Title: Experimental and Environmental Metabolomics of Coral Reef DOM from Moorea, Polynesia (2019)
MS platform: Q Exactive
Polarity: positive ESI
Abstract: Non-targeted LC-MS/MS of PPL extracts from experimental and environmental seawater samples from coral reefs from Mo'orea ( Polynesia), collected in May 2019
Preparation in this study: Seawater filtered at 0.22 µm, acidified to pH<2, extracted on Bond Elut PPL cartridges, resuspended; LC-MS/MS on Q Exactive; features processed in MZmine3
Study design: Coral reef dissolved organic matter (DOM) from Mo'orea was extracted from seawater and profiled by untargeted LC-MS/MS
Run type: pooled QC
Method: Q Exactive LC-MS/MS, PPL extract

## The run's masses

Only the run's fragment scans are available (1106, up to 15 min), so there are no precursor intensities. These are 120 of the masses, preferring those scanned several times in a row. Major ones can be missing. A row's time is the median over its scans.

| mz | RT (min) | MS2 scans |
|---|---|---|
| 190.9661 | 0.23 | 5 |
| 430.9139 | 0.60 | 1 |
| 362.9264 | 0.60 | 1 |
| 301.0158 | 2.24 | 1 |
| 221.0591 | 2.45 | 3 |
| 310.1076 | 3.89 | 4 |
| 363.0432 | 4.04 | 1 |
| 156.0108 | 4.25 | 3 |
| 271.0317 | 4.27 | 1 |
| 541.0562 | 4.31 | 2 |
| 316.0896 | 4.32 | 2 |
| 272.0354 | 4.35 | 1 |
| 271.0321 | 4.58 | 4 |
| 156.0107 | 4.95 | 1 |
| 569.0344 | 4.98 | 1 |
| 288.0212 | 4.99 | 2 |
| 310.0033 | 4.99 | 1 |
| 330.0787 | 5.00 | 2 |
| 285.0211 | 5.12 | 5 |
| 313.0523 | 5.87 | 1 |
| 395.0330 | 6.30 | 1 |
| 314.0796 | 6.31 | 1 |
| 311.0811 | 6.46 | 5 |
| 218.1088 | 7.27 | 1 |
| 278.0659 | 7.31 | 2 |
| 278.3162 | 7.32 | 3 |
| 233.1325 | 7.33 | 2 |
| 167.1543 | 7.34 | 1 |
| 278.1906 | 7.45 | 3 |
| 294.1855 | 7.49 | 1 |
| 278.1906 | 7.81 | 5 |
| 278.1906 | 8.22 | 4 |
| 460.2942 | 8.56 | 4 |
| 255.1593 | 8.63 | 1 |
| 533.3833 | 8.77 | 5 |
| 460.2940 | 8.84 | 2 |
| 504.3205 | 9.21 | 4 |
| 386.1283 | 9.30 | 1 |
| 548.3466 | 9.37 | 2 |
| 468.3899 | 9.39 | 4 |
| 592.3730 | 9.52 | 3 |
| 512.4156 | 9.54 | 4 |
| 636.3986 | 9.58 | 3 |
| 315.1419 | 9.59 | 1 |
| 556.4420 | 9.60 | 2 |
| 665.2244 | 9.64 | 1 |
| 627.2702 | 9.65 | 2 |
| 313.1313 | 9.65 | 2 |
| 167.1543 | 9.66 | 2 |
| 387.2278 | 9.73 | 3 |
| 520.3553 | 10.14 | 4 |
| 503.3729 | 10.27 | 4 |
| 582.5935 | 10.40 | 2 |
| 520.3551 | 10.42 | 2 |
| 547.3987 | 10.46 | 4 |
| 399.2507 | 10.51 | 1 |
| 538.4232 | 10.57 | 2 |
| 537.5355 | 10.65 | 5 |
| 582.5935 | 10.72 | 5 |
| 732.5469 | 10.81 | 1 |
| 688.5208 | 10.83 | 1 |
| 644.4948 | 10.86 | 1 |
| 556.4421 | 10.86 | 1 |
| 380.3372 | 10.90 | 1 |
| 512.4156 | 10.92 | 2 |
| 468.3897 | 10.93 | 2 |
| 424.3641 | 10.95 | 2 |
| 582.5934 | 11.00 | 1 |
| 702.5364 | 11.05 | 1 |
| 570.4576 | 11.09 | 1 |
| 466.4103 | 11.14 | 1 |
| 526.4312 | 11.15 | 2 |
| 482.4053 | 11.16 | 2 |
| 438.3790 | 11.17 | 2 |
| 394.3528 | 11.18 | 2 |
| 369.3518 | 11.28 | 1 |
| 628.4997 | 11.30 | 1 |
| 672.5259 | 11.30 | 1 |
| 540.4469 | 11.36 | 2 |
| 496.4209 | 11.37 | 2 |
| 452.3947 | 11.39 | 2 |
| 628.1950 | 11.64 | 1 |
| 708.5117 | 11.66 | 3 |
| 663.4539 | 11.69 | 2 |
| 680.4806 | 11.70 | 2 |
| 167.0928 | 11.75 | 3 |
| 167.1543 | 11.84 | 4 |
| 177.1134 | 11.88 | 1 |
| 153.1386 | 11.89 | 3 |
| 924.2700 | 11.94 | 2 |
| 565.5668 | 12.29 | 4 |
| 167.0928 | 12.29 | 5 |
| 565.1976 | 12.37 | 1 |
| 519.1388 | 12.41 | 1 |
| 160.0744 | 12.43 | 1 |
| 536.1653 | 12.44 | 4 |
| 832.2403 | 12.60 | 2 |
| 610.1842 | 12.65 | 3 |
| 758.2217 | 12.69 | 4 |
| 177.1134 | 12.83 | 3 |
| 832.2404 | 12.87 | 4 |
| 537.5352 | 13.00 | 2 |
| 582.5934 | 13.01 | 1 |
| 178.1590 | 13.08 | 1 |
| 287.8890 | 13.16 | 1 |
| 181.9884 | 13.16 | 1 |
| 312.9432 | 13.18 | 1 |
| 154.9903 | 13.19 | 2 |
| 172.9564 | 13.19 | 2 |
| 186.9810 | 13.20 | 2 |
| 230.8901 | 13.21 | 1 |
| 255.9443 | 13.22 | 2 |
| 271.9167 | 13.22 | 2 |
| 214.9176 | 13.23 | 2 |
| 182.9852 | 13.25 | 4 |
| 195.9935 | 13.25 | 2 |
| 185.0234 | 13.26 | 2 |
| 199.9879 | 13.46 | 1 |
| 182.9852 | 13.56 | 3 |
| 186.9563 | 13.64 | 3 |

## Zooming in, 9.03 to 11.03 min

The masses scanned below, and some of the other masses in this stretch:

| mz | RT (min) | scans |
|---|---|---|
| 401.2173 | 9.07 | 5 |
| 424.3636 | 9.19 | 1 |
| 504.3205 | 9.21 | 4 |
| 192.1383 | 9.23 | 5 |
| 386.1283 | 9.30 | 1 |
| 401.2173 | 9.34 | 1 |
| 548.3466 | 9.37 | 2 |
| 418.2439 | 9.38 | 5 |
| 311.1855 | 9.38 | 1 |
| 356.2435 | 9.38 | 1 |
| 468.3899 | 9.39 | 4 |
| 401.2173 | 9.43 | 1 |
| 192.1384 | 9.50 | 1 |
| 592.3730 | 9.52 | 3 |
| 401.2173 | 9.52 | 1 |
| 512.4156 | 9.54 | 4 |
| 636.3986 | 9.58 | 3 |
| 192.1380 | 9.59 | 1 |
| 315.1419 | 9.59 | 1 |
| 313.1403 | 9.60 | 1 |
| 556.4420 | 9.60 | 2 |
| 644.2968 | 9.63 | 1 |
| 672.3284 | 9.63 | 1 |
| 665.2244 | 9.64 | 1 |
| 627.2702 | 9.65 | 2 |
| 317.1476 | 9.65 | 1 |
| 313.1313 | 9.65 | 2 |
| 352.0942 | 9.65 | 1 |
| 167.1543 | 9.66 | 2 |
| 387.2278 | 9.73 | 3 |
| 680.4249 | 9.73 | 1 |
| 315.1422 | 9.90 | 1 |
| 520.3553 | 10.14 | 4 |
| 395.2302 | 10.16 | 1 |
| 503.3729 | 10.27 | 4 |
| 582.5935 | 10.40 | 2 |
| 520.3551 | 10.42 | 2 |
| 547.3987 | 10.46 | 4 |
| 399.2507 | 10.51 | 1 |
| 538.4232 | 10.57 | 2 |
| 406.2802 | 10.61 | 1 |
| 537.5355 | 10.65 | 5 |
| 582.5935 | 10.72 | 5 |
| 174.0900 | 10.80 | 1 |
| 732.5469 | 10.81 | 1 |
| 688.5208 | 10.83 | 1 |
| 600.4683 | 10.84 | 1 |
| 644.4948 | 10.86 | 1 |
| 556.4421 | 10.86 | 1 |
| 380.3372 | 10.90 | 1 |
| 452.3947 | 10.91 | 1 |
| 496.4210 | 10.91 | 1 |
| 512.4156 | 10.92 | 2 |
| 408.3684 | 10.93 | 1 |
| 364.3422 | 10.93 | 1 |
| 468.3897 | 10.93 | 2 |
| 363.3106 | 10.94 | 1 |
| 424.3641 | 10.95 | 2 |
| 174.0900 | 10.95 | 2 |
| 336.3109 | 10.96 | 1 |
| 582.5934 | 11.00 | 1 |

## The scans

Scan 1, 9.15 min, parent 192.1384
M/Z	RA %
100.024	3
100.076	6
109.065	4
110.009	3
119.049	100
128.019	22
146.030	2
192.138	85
The ion is C12H18NO+. Class: Benzene and substituted derivatives.
Peaks:
100.076 C5H10NO+ (C7H8 lost)
119.049 C8H7O+ (C4H11N lost)
192.138 precursor

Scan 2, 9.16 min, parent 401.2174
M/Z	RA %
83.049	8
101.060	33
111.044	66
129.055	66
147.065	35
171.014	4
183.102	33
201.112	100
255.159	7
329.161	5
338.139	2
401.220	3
The ion is C20H33O8+. Class: Carboxylic acids and derivatives.
Peaks:
83.049 C5H7O+
101.060 C5H9O2+
111.044 C6H7O2+
129.055 C6H9O3+
147.065 C6H11O4+
183.102 C10H15O3+
201.112 C10H17O4+
255.159 C14H23O4+
329.161 C16H25O7+ (C4H8O lost)
401.220 precursor

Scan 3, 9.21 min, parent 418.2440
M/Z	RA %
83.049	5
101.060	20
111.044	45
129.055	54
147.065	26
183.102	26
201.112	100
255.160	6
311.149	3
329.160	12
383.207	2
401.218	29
[M+NH4]+ of C20H32O8. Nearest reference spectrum (AA-BD)2 cylic, O=C1CCCCC(=O)OCCCCOC(=O)CCCCC(=O)OCCCCO1; the fit is partial, so an isomer is as likely.
Peaks:
83.049 C5H7O+
101.060 C5H9O2+
111.044 C6H7O2+
129.055 C6H9O3+
147.065 C6H11O4+
183.102 C10H15O3+
201.112 C10H17O4+
255.160 C14H23O4+
401.218 C20H33O8+ (NH3 lost)

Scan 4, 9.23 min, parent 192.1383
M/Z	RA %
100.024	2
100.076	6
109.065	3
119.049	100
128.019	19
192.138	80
The ion is C12H18NO+. Class: Benzene and substituted derivatives.
Peaks:
100.076 C5H10NO+ (C7H8 lost)
119.049 C8H7O+ (C4H11N lost)
192.138 precursor

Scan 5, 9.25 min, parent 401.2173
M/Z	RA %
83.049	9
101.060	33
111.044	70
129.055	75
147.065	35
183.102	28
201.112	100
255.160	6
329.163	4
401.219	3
The ion is C20H33O8+. Class: Carboxylic acids and derivatives.
Peaks:
83.049 C5H7O+
101.060 C5H9O2+
111.044 C6H7O2+
129.055 C6H9O3+
147.065 C6H11O4+
183.102 C10H15O3+
201.112 C10H17O4+
401.219 precursor

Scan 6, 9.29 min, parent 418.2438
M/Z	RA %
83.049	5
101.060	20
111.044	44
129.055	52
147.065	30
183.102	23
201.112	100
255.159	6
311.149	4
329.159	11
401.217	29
Level 3: C20H32O8 | [M+NH4]+ | (AA-BD)2 cylic or isomer | O=C1CCCCC(=O)OCCCCOC(=O)CCCCC(=O)OCCCCO1.
Peaks:
83.049 C5H7O+
101.060 C5H9O2+
111.044 C6H7O2+
129.055 C6H9O3+
147.065 C6H11O4+
183.102 C10H15O3+
201.112 C10H17O4+
255.159 C14H23O4+
401.217 C20H33O8+ (NH3 lost)

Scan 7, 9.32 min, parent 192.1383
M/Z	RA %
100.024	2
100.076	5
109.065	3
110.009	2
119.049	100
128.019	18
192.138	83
The ion is C12H18NO+. Class: Benzene and substituted derivatives.
Peaks:
100.076 C5H10NO+ (C7H8 lost)
119.049 C8H7O+ (C4H11N lost)
192.138 precursor

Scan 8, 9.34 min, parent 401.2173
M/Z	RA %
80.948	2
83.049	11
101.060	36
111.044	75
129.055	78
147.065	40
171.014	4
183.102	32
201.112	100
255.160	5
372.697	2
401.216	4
The ion is C20H33O8+. Class: Carboxylic acids and derivatives.
Peaks:
83.049 C5H7O+
101.060 C5H9O2+
111.044 C6H7O2+
129.055 C6H9O3+
147.065 C6H11O4+
183.102 C10H15O3+
201.112 C10H17O4+
255.160 C14H23O4+
401.216 precursor

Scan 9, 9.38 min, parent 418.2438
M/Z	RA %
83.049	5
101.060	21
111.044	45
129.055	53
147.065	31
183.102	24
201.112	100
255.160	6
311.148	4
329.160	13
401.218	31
C20H32O8, [M+NH4]+: (AA-BD)2 cylic or an isomer (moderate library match). O=C1CCCCC(=O)OCCCCOC(=O)CCCCC(=O)OCCCCO1.
Peaks:
83.049 C5H7O+
101.060 C5H9O2+
111.044 C6H7O2+
129.055 C6H9O3+
147.065 C6H11O4+
183.102 C10H15O3+
201.112 C10H17O4+
255.160 C14H23O4+
401.218 C20H33O8+ (NH3 lost)

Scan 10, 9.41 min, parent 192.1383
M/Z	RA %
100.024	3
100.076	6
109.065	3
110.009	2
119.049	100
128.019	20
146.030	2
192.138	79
The ion is C12H18NO+. Class: Benzene and substituted derivatives.
Peaks:
100.076 C5H10NO+ (C7H8 lost)
119.049 C8H7O+ (C4H11N lost)
192.138 precursor

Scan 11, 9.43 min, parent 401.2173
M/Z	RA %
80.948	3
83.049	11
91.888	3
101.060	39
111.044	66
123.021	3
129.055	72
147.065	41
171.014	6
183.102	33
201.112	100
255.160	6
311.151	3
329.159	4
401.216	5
The ion is C20H33O8+. Class: Carboxylic acids and derivatives.
Peaks:
83.049 C5H7O+
101.060 C5H9O2+
111.044 C6H7O2+
129.055 C6H9O3+
147.065 C6H11O4+
183.102 C10H15O3+
201.112 C10H17O4+
255.160 C14H23O4+
401.216 precursor

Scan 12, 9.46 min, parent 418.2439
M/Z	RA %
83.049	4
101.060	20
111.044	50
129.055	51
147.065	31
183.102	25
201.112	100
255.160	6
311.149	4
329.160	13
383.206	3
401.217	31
Formula C20H32O8, ion [M+NH4]+. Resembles (AA-BD)2 cylic (O=C1CCCCC(=O)OCCCCOC(=O)CCCCC(=O)OCCCCO1) but not peak for peak; possibly an isomer.
Peaks:
83.049 C5H7O+
101.060 C5H9O2+
111.044 C6H7O2+
129.055 C6H9O3+
147.065 C6H11O4+
183.102 C10H15O3+
201.112 C10H17O4+
255.160 C14H23O4+
401.217 C20H33O8+ (NH3 lost)

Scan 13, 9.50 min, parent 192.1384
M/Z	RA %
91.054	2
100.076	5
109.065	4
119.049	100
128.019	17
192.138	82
The ion is C12H18NO+. Class: Benzene and substituted derivatives.
Peaks:
100.076 C5H10NO+ (C7H8 lost)
119.049 C8H7O+ (C4H11N lost)
192.138 precursor

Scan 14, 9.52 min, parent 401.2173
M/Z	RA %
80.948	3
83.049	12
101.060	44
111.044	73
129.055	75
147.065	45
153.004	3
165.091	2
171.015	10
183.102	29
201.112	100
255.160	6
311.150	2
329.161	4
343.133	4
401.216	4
The ion is C20H33O8+. Class: Carboxylic acids and derivatives.
Peaks:
83.049 C5H7O+
101.060 C5H9O2+
111.044 C6H7O2+
129.055 C6H9O3+
147.065 C6H11O4+
183.102 C10H15O3+
201.112 C10H17O4+
255.160 C14H23O4+
401.216 precursor

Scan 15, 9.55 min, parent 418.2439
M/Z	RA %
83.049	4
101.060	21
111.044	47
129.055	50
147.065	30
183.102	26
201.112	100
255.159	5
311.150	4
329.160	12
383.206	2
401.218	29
[M+NH4]+ of C20H32O8. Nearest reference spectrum (AA-BD)2 cylic, O=C1CCCCC(=O)OCCCCOC(=O)CCCCC(=O)OCCCCO1; the fit is partial, so an isomer is as likely.
Peaks:
83.049 C5H7O+
101.060 C5H9O2+
111.044 C6H7O2+
129.055 C6H9O3+
147.065 C6H11O4+
183.102 C10H15O3+
201.112 C10H17O4+
255.159 C14H23O4+
401.218 C20H33O8+ (NH3 lost)

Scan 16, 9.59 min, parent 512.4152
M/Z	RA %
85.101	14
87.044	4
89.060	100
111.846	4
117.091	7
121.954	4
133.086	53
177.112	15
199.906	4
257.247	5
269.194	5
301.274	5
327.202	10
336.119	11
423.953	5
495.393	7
The ion is C26H58NO8+. Class: Organooxygen compounds.
Peaks:
85.101 C6H13+
89.060 C4H9O2+
117.091 C6H13O2+
133.086 C6H13O3+
177.112 C8H17O4+
257.247 C16H33O2+
327.202 C14H31O8+

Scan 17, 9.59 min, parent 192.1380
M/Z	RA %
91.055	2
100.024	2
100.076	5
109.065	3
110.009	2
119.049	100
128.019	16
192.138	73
The ion is C12H18NO+. Class: Benzene and substituted derivatives.
Peaks:
100.076 C5H10NO+ (C7H8 lost)
119.049 C8H7O+ (C4H11N lost)
192.138 precursor

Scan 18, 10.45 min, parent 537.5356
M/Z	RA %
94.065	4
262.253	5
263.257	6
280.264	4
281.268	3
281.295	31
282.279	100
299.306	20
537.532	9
Likely N-[2-(hexadecanoylamino)ethyl]hexadecanamide, CCCCCCCCCCCCCCCC(=O)NCCNC(=O)CCCCCCCCCCCCCCC or a close isomer (C34H68N2O2, [M+H]+). Class: Fatty Acyls.
Peaks:
262.253 C18H32N+
281.295 C18H37N2+
282.279 C18H36NO+
299.306 C18H39N2O+
537.532 precursor

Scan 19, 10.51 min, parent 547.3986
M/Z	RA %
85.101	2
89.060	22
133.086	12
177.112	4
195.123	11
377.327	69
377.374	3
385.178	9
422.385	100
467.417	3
Best ion formula, uncertain: C33H55O6+. The call may need more than this one scan.
Peaks:
195.123 C8H19O5+
377.327 C21H45O5+
Candidates for C33H54O6 [M+H]+, with the chance of each:
19% Tris(2-ethylhexyl)trimellitate, CCCCC(CC)COC(=O)c1ccc(C(=O)OCC(CC)CCCC)c(C(=O)OCC(CC)CCCC)c1
9% trioctyl benzene-1,2,4-tricarboxylate, CCCCCCCCOC(=O)c1ccc(C(=O)OCCCCCCCC)c(C(=O)OCCCCCCCC)c1
7% tris(6-methylheptyl) benzene-1,2,4-tricarboxylate, CC(C)CCCCCOC(=O)c1ccc(C(=O)OCCCCCC(C)C)c(C(=O)OCCCCCC(C)C)c1
65% none of these

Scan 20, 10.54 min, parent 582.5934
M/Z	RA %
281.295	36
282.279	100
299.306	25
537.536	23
Likely formula C36H72N2O2 ([M+NH4]+, ion C36H76N3O2+).
Peaks:
281.295 C18H37N2+
282.279 C18H36NO+
299.306 C18H39N2O+
537.536 C34H69N2O2+ (C2H7N lost)
Candidates for C36H72N2O2 [M+NH4]+, with the chance of each:
62% N-[2-(hexadecanoylamino)ethyl]octadecanamide, CCCCCCCCCCCCCCCCCC(=O)NCCNC(=O)CCCCCCCCCCCCCCC
38% none of these

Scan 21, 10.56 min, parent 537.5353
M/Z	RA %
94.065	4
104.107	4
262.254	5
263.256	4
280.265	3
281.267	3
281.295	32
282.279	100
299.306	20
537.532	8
Likely N-[2-(hexadecanoylamino)ethyl]hexadecanamide, CCCCCCCCCCCCCCCC(=O)NCCNC(=O)CCCCCCCCCCCCCCC or a close isomer (C34H68N2O2, [M+H]+). Class: Fatty Acyls.
Peaks:
104.107 C5H14NO+
262.254 C18H32N+
281.295 C18H37N2+
282.279 C18H36NO+
299.306 C18H39N2O+
537.532 precursor

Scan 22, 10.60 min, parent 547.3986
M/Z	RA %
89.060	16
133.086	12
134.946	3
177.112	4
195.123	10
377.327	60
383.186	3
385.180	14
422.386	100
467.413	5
Fragments with one fitting formula: 133.086 C6H13O3+, 89.060 C4H9O2+. Often a marker: 89.060 (polyethylene glycol unit); isomers are possible. No formula scored well. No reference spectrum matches.

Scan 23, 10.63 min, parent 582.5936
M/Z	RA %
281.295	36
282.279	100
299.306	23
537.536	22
Likely formula C36H72N2O2 ([M+NH4]+, ion C36H76N3O2+).
Peaks:
281.295 C18H37N2+
282.279 C18H36NO+
299.306 C18H39N2O+
537.536 C34H69N2O2+ (C2H7N lost)
Candidates for C36H72N2O2 [M+NH4]+, with the chance of each:
62% N-[2-(hexadecanoylamino)ethyl]octadecanamide, CCCCCCCCCCCCCCCCCC(=O)NCCNC(=O)CCCCCCCCCCCCCCC
38% none of these

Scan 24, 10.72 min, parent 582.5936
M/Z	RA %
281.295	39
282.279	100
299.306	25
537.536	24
Likely formula C36H72N2O2 ([M+NH4]+, ion C36H76N3O2+).
Peaks:
281.295 C18H37N2+
282.279 C18H36NO+
299.306 C18H39N2O+
537.536 C34H69N2O2+ (C2H7N lost)
Candidates for C36H72N2O2 [M+NH4]+, with the chance of each:
62% N-[2-(hexadecanoylamino)ethyl]octadecanamide, CCCCCCCCCCCCCCCCCC(=O)NCCNC(=O)CCCCCCCCCCCCCCC
38% none of these

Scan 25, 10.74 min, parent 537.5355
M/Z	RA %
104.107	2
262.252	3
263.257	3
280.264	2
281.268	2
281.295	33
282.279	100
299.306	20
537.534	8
Likely N-[2-(hexadecanoylamino)ethyl]hexadecanamide, CCCCCCCCCCCCCCCC(=O)NCCNC(=O)CCCCCCCCCCCCCCC or a close isomer (C34H68N2O2, [M+H]+). Class: Fatty Acyls.
Peaks:
281.295 C18H37N2+
282.279 C18H36NO+
299.306 C18H39N2O+
537.534 precursor

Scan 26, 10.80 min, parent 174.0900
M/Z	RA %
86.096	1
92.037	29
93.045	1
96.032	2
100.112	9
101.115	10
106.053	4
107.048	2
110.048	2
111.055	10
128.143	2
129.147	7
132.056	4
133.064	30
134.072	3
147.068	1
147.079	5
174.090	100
Neutral losses: HCN to 147.079. Fragments with one fitting formula: 134.072 C7H8N3+, 132.056 C7H6N3+, 100.112 C6H14N+. No formula scored well. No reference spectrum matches.

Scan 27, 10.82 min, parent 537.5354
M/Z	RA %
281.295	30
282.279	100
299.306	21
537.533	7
Likely N-[2-(hexadecanoylamino)ethyl]hexadecanamide, CCCCCCCCCCCCCCCC(=O)NCCNC(=O)CCCCCCCCCCCCCCC or a close isomer (C34H68N2O2, [M+H]+). Class: Fatty Acyls.
Peaks:
281.295 C18H37N2+
282.279 C18H36NO+
299.306 C18H39N2O+
537.533 precursor

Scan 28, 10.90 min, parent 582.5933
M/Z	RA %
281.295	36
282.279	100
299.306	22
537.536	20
Likely formula C36H72N2O2 ([M+NH4]+, ion C36H76N3O2+).
Peaks:
281.295 C18H37N2+
282.279 C18H36NO+
299.306 C18H39N2O+
537.536 C34H69N2O2+ (C2H7N lost)
Candidates for C36H72N2O2 [M+NH4]+, with the chance of each:
62% N-[2-(hexadecanoylamino)ethyl]octadecanamide, CCCCCCCCCCCCCCCCCC(=O)NCCNC(=O)CCCCCCCCCCCCCCC
38% none of these

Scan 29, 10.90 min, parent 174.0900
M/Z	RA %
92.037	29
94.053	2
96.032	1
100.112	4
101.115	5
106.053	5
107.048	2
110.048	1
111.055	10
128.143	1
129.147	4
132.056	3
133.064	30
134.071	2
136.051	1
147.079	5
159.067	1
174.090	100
Neutral losses: HCN to 147.079. Fragments with one fitting formula: 134.071 C7H8N3+, 132.056 C7H6N3+, 100.112 C6H14N+. No formula scored well. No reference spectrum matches.

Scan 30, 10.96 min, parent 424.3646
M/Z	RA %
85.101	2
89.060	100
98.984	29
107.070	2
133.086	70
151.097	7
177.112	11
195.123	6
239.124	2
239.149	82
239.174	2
Likely Laureth-5, CCCCCCCCCCCCOCCOCCOCCOCCOCCO or a close isomer (C22H46O6, [M+NH4]+). Class: Organooxygen compounds.
Peaks:
151.097 C6H15O4+
195.123 C8H19O5+
239.149 C10H23O6+
Candidates for C22H46O6 [M+NH4]+, with the chance of each:
48% Laureth-5, CCCCCCCCCCCCOCCOCCOCCOCCOCCO
17% CCCCCCCCCCC(C)OCCOCCOCCOCCOCCO
9% CCCCCCCCCC(CC)OCCOCCOCCOCCOCCO
4% CCCCCCCC(CCCC)OCCOCCOCCOCCOCCO
22% none of these

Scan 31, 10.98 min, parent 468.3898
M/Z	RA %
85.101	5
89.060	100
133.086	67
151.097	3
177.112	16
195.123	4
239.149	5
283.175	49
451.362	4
Likely formula C24H50O7 ([M+NH4]+, ion C24H54NO7+). Class: Organooxygen compounds.
Peaks:
85.101 C6H13+
239.149 C10H23O6+
283.175 C12H27O7+
451.362 C24H51O7+ (NH3 lost)
Candidates for C24H50O7 [M+NH4]+, with the chance of each:
38% Hexaethylene glycol monododecyl ether, CCCCCCCCCCCCOCCOCCOCCOCCOCCOCCO
5% CCCCCCCCCCC(C)OCCOCCOCCOCCOCCOCCO (in silico)
57% none of these

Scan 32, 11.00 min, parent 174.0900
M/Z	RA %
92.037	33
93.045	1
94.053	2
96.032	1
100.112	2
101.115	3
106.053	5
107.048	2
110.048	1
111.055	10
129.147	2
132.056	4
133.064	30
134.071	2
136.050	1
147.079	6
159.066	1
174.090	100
Neutral losses: HCN to 147.079. Fragments with one fitting formula: 134.071 C7H8N3+, 132.056 C7H6N3+, 100.112 C6H14N+. No formula scored well. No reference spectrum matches.

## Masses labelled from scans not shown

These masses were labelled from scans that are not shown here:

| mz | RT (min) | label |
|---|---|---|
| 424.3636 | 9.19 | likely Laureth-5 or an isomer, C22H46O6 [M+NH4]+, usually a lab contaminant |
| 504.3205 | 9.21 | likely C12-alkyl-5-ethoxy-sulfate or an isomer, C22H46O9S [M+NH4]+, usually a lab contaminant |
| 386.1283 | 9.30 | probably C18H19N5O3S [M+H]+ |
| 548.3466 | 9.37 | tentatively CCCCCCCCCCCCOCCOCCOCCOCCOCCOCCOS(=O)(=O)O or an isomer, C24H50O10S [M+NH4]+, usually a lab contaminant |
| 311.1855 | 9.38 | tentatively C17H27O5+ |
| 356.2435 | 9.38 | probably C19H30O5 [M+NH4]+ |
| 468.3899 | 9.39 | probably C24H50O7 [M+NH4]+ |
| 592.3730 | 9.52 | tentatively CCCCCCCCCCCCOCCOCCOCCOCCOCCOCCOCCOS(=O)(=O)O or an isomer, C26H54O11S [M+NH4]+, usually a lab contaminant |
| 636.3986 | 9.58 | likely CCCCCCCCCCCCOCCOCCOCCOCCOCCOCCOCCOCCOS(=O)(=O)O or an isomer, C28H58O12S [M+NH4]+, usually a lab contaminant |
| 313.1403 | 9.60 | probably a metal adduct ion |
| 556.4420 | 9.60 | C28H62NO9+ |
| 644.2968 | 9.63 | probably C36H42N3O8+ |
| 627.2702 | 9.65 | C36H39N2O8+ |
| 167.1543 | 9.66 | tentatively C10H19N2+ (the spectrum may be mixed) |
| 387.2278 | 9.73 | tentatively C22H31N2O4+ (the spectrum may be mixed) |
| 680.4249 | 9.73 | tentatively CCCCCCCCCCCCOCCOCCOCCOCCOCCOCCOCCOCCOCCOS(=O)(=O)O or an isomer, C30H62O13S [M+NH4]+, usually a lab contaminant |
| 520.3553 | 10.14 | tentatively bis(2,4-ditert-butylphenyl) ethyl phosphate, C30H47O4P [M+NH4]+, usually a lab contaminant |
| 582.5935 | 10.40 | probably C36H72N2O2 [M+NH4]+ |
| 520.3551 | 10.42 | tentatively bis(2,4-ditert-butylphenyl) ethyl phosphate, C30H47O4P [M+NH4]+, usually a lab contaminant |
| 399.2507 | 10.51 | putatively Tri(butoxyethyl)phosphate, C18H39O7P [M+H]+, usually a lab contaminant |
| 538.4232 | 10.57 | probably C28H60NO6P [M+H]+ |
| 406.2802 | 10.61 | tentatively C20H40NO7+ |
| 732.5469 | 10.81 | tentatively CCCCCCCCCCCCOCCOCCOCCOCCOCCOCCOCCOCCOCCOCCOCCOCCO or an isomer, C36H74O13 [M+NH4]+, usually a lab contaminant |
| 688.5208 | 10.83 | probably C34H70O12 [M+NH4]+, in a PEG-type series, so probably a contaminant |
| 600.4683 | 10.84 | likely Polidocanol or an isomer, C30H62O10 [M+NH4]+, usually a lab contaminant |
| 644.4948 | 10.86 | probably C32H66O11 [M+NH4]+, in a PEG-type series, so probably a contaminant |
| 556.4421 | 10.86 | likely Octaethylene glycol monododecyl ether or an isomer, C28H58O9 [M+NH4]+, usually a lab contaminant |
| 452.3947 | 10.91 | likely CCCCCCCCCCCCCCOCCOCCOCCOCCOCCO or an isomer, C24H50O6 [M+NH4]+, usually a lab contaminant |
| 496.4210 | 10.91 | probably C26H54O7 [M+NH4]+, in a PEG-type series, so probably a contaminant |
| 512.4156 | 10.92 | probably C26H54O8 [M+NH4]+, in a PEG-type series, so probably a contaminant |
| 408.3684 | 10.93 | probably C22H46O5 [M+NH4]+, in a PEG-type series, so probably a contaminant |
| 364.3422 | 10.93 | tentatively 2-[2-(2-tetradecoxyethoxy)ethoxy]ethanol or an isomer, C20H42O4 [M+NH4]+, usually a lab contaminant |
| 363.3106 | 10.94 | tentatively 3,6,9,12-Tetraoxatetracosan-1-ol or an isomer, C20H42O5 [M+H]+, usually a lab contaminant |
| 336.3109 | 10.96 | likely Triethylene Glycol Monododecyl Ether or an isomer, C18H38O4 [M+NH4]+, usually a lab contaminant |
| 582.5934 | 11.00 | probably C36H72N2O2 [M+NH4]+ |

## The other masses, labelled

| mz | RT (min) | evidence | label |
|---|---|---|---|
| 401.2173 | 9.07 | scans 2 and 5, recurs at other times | C20H33O8+ (perhaps background, or a peak's tail) |
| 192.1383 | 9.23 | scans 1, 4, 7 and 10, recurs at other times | C12H18NO+ (perhaps background, or a peak's tail) |
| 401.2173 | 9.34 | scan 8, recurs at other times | C20H33O8+ (perhaps background, or a peak's tail) |
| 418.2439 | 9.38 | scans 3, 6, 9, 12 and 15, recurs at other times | tentatively (AA-BD)2 cylic or an isomer, C20H32O8 [M+NH4]+, usually a lab contaminant (perhaps background, or a peak's tail) |
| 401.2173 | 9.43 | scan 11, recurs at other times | C20H33O8+ (perhaps background, or a peak's tail) |
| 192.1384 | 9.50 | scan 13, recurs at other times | C12H18NO+ (perhaps background, or a peak's tail) |
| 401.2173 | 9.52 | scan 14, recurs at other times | C20H33O8+ (perhaps background, or a peak's tail) |
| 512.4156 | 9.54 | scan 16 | C26H58NO8+ |
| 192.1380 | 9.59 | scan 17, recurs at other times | C12H18NO+ (perhaps background, or a peak's tail) |
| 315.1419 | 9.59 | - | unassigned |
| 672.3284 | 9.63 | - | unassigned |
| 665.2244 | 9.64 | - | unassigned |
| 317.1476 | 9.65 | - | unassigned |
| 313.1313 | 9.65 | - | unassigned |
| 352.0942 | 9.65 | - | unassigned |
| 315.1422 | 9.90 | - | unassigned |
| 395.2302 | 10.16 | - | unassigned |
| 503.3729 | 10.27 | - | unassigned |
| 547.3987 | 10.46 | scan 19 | tentatively C33H55O6+ |
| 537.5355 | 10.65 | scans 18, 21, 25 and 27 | likely N-[2-(hexadecanoylamino)ethyl]hexadecanamide or an isomer, C34H68N2O2 [M+H]+, usually a lab contaminant |
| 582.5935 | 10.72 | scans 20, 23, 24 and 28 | probably C36H72N2O2 [M+NH4]+ |
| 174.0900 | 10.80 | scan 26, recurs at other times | unassigned (perhaps background, or a peak's tail) |
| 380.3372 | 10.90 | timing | probably [M+NH4]+ of the molecule that gives 363.3106 (tentatively 3,6,9,12-Tetraoxatetracosan-1-ol or an isomer), usually a lab contaminant |
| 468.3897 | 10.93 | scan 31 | probably C24H50O7 [M+NH4]+, in a PEG-type series, so probably a contaminant |
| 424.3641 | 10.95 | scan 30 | likely Laureth-5 or an isomer, C22H46O6 [M+NH4]+, usually a lab contaminant |
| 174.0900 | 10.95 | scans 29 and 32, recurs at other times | unassigned (perhaps background, or a peak's tail) |

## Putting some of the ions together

- At 10.94 min, 2 masses probably come from one molecule, tentatively 3,6,9,12-Tetraoxatetracosan-1-ol or an isomer (C20H42O5), usually a lab contaminant: 363.3106 [M+H]+ and 380.3372 [M+NH4]+.